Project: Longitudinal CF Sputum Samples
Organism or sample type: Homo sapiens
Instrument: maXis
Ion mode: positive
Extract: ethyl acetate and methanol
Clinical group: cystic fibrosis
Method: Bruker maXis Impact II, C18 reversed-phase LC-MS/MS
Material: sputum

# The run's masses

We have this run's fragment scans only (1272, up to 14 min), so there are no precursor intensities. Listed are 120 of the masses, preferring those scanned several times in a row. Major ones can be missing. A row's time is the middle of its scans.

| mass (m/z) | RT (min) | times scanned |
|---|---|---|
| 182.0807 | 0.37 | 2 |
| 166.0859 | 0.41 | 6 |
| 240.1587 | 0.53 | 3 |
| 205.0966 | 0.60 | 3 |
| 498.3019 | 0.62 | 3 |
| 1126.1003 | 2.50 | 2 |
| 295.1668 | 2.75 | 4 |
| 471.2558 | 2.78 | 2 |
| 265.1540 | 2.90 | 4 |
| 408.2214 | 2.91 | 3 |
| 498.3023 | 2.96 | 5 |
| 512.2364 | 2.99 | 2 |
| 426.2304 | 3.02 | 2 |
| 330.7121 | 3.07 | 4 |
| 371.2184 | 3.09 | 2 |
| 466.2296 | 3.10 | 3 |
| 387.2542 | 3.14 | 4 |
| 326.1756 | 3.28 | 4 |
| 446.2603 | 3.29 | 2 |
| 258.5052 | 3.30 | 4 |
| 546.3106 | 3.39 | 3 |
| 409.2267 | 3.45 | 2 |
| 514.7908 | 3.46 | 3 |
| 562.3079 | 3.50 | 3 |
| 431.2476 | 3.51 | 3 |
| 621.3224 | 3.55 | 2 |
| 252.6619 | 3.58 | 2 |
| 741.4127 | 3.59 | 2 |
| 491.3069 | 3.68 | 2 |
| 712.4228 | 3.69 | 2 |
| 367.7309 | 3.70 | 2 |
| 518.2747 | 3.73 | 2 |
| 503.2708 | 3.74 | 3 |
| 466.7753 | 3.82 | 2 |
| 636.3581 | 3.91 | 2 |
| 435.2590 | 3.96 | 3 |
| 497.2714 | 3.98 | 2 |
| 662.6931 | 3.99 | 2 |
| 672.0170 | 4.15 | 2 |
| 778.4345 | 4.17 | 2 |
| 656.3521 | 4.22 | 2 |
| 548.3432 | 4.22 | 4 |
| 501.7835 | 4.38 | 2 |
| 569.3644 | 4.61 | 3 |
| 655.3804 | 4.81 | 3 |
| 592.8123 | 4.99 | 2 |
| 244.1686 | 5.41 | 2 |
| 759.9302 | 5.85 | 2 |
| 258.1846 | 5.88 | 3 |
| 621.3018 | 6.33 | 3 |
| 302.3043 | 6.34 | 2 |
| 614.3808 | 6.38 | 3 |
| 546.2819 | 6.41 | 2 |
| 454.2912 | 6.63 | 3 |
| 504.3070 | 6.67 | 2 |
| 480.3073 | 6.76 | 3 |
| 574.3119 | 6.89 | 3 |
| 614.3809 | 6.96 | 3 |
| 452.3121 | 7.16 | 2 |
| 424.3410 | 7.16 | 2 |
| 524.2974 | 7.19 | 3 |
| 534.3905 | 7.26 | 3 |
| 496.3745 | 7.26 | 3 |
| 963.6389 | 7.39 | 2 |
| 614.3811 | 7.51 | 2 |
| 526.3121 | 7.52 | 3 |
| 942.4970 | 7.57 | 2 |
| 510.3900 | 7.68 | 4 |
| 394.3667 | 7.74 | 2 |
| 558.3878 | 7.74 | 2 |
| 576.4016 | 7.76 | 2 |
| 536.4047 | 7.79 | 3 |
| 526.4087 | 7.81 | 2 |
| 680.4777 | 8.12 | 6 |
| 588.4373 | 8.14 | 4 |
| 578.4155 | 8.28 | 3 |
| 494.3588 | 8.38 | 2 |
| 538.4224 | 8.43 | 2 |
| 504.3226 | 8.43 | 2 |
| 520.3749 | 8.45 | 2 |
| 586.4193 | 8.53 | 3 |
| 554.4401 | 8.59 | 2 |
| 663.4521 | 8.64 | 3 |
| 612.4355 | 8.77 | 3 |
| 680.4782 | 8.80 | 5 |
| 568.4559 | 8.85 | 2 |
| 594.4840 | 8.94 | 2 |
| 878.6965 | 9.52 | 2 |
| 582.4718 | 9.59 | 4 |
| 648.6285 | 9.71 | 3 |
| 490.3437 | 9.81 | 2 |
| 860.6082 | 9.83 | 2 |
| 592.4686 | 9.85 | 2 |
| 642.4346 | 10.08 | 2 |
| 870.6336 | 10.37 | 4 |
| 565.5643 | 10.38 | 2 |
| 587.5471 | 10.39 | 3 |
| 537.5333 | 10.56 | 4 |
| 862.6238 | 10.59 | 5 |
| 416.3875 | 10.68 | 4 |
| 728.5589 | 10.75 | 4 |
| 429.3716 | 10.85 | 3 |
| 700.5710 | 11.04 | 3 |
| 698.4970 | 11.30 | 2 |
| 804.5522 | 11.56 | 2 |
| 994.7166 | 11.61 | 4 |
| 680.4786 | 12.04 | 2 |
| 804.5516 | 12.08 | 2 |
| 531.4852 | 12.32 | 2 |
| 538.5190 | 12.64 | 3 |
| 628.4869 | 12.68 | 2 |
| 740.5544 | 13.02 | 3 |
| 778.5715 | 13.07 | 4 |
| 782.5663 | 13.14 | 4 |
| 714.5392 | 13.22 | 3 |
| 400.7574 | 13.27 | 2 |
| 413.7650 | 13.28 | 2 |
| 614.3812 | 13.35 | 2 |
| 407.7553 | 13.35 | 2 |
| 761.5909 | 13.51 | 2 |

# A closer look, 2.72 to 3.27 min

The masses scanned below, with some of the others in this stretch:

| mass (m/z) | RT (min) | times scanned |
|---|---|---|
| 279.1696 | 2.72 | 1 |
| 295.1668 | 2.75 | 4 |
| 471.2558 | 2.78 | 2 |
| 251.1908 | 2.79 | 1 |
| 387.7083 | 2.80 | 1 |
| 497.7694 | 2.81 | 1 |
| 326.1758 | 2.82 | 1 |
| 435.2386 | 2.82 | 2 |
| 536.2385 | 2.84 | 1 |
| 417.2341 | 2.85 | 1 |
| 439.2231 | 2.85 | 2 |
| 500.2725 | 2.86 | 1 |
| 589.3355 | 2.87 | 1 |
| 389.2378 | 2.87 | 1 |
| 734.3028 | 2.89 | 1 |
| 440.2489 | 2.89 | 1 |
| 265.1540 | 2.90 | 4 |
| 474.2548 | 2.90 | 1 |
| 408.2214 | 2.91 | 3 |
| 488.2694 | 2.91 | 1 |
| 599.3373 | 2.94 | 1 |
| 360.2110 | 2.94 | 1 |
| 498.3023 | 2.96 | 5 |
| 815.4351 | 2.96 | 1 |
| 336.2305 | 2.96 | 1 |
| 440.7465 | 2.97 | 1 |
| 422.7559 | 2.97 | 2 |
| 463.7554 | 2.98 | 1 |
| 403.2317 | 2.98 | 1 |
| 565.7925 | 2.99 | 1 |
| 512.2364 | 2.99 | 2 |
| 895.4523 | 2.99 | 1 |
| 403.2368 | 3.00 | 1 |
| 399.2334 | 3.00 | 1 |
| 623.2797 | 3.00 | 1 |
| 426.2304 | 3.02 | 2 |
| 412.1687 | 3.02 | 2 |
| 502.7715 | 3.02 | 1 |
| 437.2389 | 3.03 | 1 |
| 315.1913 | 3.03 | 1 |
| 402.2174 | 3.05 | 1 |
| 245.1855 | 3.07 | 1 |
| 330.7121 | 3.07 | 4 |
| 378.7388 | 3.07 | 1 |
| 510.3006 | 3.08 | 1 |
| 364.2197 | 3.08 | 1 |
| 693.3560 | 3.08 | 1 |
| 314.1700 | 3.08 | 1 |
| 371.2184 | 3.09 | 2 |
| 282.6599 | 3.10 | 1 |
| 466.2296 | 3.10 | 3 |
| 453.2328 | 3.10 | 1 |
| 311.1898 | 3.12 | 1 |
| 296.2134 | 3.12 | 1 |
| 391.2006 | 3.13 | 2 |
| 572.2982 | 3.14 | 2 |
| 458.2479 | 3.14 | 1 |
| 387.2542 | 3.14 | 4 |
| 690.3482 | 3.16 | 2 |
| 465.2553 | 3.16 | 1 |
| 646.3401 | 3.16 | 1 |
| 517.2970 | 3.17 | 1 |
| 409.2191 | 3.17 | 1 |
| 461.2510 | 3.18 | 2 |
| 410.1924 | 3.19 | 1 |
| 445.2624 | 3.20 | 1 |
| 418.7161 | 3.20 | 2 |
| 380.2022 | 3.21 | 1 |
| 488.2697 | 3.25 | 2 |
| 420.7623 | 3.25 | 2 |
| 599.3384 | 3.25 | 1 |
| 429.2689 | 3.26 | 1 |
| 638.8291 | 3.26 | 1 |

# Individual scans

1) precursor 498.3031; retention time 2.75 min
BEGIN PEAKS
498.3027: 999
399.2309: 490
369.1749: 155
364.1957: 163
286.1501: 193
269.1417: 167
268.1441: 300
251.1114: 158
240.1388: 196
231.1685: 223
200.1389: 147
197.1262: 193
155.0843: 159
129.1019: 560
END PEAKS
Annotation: By mass alone: 129.1019 C6H13N2O+.

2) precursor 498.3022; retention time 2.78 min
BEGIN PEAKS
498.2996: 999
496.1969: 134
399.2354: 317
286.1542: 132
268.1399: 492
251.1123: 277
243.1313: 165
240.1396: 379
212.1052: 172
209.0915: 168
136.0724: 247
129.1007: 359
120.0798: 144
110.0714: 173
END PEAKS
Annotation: Tentative composition C22H40N7O6+. A better scan would help confirm this. (p = 0.65).
Possible structures for C22H39N7O6 [M+H]+ (probability): CC(C)CC(NC(=O)C(CCCNC(=N)N)NC(=O)C1CCC(=O)N1)C(=O)NC(C(=O)O)C(C)C (in silico) (0.07); CCC(C)C(NC(=O)C(CCCNC(=N)N)NC(=O)C1CCC(=O)N1)C(=O)NC(C(=O)O)C(C)C (in silico) (0.03); not listed (0.90)
Peak assignments: m/z 498.2996 C22H40N7O6+ precursor; m/z 268.1399 C11H18N5O3+; m/z 243.1313 C9H17N5O3+•; m/z 212.1052 C12H12N4+•; m/z 209.0915 C10H13N2O3+; m/z 120.0798 C8H10N+; m/z 110.0714 C5H8N3+

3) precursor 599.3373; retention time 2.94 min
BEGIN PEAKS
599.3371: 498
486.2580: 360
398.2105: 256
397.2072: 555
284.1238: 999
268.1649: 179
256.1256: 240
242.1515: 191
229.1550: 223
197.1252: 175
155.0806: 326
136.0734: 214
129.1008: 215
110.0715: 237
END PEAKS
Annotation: Likely formula C27H46N6O9 ([M+H]+, ion C27H47N6O9+). (p = 0.76).
Peak assignments: m/z 599.3371 C27H47N6O9+ precursor; m/z 486.2580 C26H36N3O6+; m/z 397.2072 C18H29N4O6+; m/z 284.1238 C12H18N3O5+; m/z 268.1649 C13H22N3O3+; m/z 229.1550 C11H21N2O3+; m/z 155.0806 C7H11N2O2+; m/z 110.0715 C5H8N3+

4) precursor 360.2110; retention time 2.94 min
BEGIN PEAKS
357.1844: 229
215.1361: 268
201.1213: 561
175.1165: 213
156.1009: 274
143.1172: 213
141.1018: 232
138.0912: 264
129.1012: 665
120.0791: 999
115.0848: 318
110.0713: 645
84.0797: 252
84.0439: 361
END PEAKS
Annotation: By mass alone: 141.1018 C7H13N2O+, 138.0912 C8H12NO+, 110.0713 C5H8N3+, 84.0439 C4H6NO+.

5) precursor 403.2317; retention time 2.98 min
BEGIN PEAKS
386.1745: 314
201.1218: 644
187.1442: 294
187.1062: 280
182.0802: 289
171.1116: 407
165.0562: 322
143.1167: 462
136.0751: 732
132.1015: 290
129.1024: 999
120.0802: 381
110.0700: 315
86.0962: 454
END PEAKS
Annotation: By mass alone: 136.0751 C8H10NO+, 132.1015 C6H14NO2+, 129.1024 C6H13N2O+, 120.0802 C8H10N+, 86.0962 C5H12N+.

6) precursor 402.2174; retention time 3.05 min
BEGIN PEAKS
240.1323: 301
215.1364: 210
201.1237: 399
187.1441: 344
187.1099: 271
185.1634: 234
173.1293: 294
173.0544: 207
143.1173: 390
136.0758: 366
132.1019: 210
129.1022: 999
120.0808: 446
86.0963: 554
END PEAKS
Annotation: By mass alone: 143.1173 C7H15N2O+, 136.0758 C8H10NO+, 132.1019 C6H14NO2+, 129.1022 C6H13N2O+, 120.0808 C8H10N+, 86.0963 C5H12N+.

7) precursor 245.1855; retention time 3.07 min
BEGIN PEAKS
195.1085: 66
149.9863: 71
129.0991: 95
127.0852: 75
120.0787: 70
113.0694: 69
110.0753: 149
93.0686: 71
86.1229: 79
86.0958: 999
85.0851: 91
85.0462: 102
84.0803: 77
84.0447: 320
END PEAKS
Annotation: Tentatively Leucylleucine, CC(C)CC(N)C(=O)NC(CC(C)C)C(=O)O or a related isomer (C12H24N2O3, [M+H]+). (p = 0.55). Class: Carboxylic acids and derivatives.
Possible structures for C12H24N2O3 [M+H]+ (probability): Leucylleucine, CC(C)CC(N)C(=O)NC(CC(C)C)C(=O)O (0.12); H-Leu-Ile-OH, CCC(C)C(NC(=O)C(N)CC(C)C)C(=O)O (0.06); not listed (0.82)
Peak assignments: m/z 86.0958 C5H12N+ loss of C7H13NO3; m/z 84.0803 C5H10N+ loss of C7H15NO3; m/z 84.0447 C4H6NO+ loss of C8H19NO2

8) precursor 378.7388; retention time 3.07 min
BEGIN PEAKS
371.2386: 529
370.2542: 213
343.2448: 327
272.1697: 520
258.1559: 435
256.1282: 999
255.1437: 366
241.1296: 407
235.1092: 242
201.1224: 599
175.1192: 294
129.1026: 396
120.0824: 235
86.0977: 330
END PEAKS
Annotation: Unassigned.

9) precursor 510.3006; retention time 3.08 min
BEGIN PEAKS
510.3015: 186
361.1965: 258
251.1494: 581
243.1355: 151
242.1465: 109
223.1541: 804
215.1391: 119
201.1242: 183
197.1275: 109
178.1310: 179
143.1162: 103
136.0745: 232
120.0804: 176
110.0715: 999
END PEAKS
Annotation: Likely formula C23H39N7O6 ([M+H]+, ion C23H40N7O6+). (p = 0.86).
Peak assignments: m/z 510.3015 C23H40N7O6+ precursor; m/z 361.1965 C17H25N6O3+ loss of C6H15NO3; m/z 243.1355 C12H15N6+; m/z 215.1391 C10H19N2O3+; m/z 197.1275 C10H17N2O2+; m/z 136.0745 C8H10NO+; m/z 120.0804 C8H10N+; m/z 110.0715 C5H8N3+

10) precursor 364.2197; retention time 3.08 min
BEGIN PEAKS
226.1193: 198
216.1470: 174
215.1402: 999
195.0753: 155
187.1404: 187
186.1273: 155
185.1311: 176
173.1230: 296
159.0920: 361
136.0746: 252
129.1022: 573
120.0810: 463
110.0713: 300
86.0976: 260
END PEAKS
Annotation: By mass alone: 129.1022 C6H13N2O+, 120.0810 C8H10N+, 110.0713 C5H8N3+.

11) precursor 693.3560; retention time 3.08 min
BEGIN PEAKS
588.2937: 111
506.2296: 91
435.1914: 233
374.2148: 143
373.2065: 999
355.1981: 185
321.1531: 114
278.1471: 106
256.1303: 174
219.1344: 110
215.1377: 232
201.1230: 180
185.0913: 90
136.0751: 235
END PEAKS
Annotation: By mass alone: 136.0751 C8H10NO+.

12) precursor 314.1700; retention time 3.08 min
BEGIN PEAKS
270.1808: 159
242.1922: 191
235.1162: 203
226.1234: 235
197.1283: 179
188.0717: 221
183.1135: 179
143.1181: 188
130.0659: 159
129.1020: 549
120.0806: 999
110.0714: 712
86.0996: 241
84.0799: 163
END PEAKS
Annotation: Neutral losses: CO2 to 270.1808. By mass alone: 143.1181 C7H15N2O+, 129.1020 C6H13N2O+, 120.0806 C8H10N+, 84.0799 C5H10N+. Candidate ion formulas, none certain: C14H24N3O5+ 0.14.

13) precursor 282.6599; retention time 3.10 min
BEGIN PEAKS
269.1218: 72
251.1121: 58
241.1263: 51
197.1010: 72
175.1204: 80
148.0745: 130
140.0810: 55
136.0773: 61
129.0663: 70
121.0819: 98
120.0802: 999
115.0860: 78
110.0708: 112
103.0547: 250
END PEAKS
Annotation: No annotation.

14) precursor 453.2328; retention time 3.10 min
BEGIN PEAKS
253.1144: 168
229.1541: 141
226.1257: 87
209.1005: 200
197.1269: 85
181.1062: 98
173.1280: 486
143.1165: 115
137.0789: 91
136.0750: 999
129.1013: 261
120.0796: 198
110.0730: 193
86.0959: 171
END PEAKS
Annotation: Tentatively CC(C)CC(NC(=O)C(N)CO)C(=O)NC(Cc1ccc(O)cc1)C(=O)NC(C)C(=O)O or a related isomer (C21H32N4O7, [M+H]+). (p = 0.52). Class: Polypeptides.
Possible structures for C21H32N4O7 [M+H]+ (probability): CC(C)CC(NC(=O)C(N)CO)C(=O)NC(Cc1ccc(O)cc1)C(=O)NC(C)C(=O)O (0.15); CCC(C)C(NC(=O)C(N)CO)C(=O)NC(Cc1ccc(O)cc1)C(=O)NC(C)C(=O)O (in silico) (0.04); not listed (0.81)
Peak assignments: m/z 253.1144 C7H17N4O6+; m/z 229.1541 C11H21N2O3+; m/z 181.1062 C7H17O5+; m/z 173.1280 C8H17N2O2+; m/z 136.0750 C8H10NO+; m/z 129.1013 C6H13N2O+; m/z 120.0796 C8H10N+; m/z 86.0959 C5H12N+

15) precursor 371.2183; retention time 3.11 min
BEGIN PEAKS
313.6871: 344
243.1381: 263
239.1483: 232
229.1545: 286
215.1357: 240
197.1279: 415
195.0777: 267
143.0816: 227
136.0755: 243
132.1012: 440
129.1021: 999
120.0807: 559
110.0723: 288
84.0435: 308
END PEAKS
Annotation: By mass alone: 143.0816 C6H11N2O2+, 136.0755 C8H10NO+, 129.1021 C6H13N2O+, 120.0807 C8H10N+.

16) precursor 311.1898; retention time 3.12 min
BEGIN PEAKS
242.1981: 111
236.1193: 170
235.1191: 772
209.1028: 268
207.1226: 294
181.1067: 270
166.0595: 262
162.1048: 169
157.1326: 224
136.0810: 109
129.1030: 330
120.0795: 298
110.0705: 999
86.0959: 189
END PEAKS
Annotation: By mass alone: 110.0705 C5H8N3+, 86.0959 C5H12N+.

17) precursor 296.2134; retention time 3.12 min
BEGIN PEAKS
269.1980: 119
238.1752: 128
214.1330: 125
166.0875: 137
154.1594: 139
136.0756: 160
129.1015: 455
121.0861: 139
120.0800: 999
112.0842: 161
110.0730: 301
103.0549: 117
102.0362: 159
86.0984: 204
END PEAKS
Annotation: By mass alone: 120.0800 C8H10N+.

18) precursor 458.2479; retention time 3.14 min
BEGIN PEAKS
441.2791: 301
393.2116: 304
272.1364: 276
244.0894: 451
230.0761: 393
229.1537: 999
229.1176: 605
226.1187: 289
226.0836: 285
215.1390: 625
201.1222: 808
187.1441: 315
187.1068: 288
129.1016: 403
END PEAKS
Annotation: By mass alone: 129.1016 C6H13N2O+. Candidate ion formulas, none certain: C21H36N3O8+ 0.12.

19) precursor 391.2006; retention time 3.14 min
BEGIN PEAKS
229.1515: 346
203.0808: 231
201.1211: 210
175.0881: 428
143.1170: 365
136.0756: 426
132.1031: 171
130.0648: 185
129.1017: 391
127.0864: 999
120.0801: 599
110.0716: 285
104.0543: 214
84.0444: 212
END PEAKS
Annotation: By mass alone: 136.0756 C8H10NO+, 130.0648 C9H8N+, 129.1017 C6H13N2O+, 127.0864 C6H11N2O+, 120.0801 C8H10N+, 84.0444 C4H6NO+.

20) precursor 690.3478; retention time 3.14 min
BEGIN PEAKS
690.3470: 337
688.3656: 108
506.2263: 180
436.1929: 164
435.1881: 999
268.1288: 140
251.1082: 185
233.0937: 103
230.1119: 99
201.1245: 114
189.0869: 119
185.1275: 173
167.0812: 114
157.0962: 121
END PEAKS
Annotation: By mass alone: 167.0812 C8H11N2O2+.

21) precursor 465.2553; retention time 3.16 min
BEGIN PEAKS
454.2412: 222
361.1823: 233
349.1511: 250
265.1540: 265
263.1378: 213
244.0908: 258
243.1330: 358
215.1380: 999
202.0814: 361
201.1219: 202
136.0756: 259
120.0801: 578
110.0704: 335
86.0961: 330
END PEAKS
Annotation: By mass alone: 136.0756 C8H10NO+, 120.0801 C8H10N+, 110.0704 C5H8N3+, 86.0961 C5H12N+. Candidate ion formulas, none certain: C22H38N2NaO7+ 0.10.

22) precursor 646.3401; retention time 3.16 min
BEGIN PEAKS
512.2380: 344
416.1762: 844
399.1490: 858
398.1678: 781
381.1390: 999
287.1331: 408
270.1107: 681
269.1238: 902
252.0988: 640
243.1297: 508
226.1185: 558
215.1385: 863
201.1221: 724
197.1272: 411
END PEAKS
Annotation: Not annotated.

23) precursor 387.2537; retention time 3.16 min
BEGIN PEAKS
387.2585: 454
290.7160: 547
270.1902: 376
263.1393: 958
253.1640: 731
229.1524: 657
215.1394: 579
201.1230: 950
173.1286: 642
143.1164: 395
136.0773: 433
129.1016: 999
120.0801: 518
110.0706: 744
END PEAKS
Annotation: By mass alone: 173.1286 C8H17N2O2+, 120.0801 C8H10N+, 110.0706 C5H8N3+.

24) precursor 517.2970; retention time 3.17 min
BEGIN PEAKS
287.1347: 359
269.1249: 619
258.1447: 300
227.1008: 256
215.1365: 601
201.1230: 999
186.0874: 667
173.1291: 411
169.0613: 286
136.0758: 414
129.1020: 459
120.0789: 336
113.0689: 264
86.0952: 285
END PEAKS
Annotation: Likely formula C22H40N6O8 ([M+H]+, ion C22H41N6O8+). A better scan would help confirm this. (p = 0.83).
Peak assignments: m/z 287.1347 C11H19N4O5+; m/z 258.1447 C11H20N3O4+; m/z 227.1008 C8H13N5O3+•; m/z 201.1230 C9H17N2O3+; m/z 186.0874 C7H12N3O3+; m/z 169.0613 C7H9N2O3+; m/z 136.0758 C8H10NO+; m/z 129.1020 C6H13N2O+

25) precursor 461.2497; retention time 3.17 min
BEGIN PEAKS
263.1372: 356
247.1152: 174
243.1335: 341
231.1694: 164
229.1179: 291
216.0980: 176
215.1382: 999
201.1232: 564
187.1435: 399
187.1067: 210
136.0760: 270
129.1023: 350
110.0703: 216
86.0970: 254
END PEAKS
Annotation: By mass alone: 136.0760 C8H10NO+, 129.1023 C6H13N2O+. Candidate ion formulas, none certain: C22H33N6O5+ 0.28.

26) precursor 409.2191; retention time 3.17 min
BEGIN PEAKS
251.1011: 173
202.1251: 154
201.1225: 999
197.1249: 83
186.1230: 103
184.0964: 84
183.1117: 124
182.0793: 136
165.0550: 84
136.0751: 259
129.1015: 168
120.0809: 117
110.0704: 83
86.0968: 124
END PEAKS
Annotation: By mass alone: 136.0751 C8H10NO+, 120.0809 C8H10N+, 110.0704 C5H8N3+, 86.0968 C5H12N+.

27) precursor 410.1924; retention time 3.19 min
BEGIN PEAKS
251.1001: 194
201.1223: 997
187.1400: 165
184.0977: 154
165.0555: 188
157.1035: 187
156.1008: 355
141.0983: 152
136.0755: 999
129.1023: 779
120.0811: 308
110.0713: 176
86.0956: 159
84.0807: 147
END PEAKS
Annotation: Tentatively Leu-Asp-Tyr, CC(C)CC(N)C(=O)NC(CC(=O)O)C(=O)NC(Cc1ccc(O)cc1)C(=O)O or a related isomer (C19H27N3O7, [M+H]+). (p = 0.51). Class: Polypeptides.
Peak assignments: m/z 201.1223 C9H17N2O3+; m/z 156.1008 C8H14NO2+; m/z 136.0755 C8H10NO+; m/z 129.1023 C6H13N2O+; m/z 120.0811 C8H10N+; m/z 110.0713 C5H8N3+; m/z 86.0956 C5H12N+; m/z 84.0807 C5H10N+

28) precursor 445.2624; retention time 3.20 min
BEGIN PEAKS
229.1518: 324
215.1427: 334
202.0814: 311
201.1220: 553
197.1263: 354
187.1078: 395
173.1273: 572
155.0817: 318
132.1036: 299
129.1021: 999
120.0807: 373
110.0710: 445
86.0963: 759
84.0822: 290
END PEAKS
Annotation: Tentative composition C20H37N4O7+. A better scan would help confirm this. (p = 0.67).
Peak assignments: m/z 215.1427 C15H19O+; m/z 202.0814 C7H12N3O4+; m/z 201.1220 C9H17N2O3+; m/z 187.1078 C8H15N2O3+; m/z 173.1273 C8H17N2O2+; m/z 155.0817 C7H11N2O2+; m/z 129.1021 C6H13N2O+; m/z 120.0807 C8H10N+; m/z 110.0710 C5H8N3+; m/z 86.0963 C5H12N+

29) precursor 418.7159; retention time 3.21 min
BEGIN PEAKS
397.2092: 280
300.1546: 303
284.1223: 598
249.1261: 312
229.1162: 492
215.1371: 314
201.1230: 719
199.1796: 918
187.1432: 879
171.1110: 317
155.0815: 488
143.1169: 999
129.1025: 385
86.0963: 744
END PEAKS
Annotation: By mass alone: 155.0815 C7H11N2O2+, 129.1025 C6H13N2O+, 86.0963 C5H12N+.

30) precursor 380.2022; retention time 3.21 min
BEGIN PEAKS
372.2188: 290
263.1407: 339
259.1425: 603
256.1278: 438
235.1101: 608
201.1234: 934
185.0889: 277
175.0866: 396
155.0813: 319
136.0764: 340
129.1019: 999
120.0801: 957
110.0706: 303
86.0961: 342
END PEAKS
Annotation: By mass alone: 155.0813 C7H11N2O2+, 129.1019 C6H13N2O+, 120.0801 C8H10N+, 110.0706 C5H8N3+, 86.0961 C5H12N+.

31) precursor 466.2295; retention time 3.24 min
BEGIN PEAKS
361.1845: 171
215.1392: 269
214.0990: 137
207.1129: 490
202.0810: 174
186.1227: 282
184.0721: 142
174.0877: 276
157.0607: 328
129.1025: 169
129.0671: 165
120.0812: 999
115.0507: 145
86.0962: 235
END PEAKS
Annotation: Likely formula C21H31N5O7 ([M+H]+, ion C21H32N5O7+). (p = 0.89).
Possible structures for C21H31N5O7 [M+H]+ (probability): CC(C)C(NC(=O)C(Cc1ccccc1)NC(=O)C(CO)NC(=O)C(N)CC(N)=O)C(=O)O (in silico) (0.15); not listed (0.85)
Peak assignments: m/z 361.1845 C15H27N3O7+•; m/z 215.1392 C10H19N2O3+; m/z 214.0990 C14H14O2+•; m/z 207.1129 C11H15N2O2+; m/z 202.0810 C7H12N3O4+; m/z 186.1227 C8H16N3O2+; m/z 174.0877 C6H12N3O3+; m/z 157.0607 C6H9N2O3+; m/z 129.1025 C6H13N2O+; m/z 120.0812 C8H10N+; m/z 115.0507 C4H7N2O2+; m/z 86.0962 C5H12N+

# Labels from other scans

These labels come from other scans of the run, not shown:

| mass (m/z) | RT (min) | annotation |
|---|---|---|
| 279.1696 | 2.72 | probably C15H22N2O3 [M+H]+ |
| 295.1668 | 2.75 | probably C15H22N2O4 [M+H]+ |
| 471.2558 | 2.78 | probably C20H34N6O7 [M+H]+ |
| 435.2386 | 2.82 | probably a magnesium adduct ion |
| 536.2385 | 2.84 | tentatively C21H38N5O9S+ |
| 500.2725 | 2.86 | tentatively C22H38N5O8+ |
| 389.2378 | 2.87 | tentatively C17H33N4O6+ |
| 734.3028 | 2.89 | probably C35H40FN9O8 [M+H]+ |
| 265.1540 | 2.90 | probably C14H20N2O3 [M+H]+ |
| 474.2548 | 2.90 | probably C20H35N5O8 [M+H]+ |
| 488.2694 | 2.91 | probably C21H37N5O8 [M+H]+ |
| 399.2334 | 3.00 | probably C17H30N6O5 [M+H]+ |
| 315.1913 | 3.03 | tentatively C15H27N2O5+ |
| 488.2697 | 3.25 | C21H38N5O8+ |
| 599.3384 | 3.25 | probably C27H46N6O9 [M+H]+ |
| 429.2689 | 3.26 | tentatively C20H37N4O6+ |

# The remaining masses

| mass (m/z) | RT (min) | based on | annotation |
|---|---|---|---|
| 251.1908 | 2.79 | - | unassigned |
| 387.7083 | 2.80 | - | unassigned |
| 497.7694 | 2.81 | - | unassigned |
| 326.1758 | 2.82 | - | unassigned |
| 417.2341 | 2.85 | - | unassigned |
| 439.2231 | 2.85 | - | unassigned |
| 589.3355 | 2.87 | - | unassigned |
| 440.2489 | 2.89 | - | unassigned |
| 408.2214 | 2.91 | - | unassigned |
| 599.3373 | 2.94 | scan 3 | probably C27H46N6O9 [M+H]+ |
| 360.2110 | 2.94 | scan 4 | unassigned |
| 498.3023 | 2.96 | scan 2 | tentatively C22H40N7O6+ |
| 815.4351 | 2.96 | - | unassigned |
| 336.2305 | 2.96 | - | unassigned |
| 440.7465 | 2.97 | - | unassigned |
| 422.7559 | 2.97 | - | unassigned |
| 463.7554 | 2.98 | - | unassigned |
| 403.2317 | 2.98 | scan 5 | unassigned |
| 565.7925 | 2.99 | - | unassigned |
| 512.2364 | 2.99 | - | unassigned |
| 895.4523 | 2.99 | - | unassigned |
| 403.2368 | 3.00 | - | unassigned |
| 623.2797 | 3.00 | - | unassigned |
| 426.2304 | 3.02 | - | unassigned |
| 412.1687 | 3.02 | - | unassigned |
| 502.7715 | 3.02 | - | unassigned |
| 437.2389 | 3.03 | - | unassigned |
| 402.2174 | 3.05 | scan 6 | unassigned |
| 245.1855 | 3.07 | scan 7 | tentatively Leucylleucine or an isomer, C12H24N2O3 [M+H]+ |
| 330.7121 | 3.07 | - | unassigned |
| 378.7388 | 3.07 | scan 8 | unassigned |
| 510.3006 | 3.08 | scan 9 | probably C23H39N7O6 [M+H]+ |
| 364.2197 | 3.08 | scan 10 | unassigned |
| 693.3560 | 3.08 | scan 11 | unassigned |
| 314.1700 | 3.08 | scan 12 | unassigned |
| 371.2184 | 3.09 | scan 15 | unassigned |
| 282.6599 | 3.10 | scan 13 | unassigned |
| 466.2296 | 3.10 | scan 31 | probably C21H31N5O7 [M+H]+ |
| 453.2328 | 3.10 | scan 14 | tentatively CC(C)CC(NC(=O)C(N)CO)C(=O)NC(Cc1ccc(O)cc1)C(=O)NC(C)C(=O)O or an isomer, C21H32N4O7 [M+H]+ |
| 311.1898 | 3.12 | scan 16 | unassigned |
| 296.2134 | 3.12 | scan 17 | unassigned |
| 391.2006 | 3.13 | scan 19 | unassigned |
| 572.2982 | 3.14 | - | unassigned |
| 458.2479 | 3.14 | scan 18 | unassigned |
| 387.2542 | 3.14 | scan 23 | unassigned |
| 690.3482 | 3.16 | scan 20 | unassigned |
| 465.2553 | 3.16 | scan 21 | unassigned |
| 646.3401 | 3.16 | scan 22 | unassigned |
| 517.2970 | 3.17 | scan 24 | probably C22H40N6O8 [M+H]+ |
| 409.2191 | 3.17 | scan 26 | unassigned |
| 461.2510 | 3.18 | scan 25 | unassigned |
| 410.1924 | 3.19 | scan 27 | tentatively Leu-Asp-Tyr or an isomer, C19H27N3O7 [M+H]+ |
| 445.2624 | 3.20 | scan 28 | tentatively C20H37N4O7+ |
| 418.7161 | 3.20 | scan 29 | unassigned |
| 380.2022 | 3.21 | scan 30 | unassigned |
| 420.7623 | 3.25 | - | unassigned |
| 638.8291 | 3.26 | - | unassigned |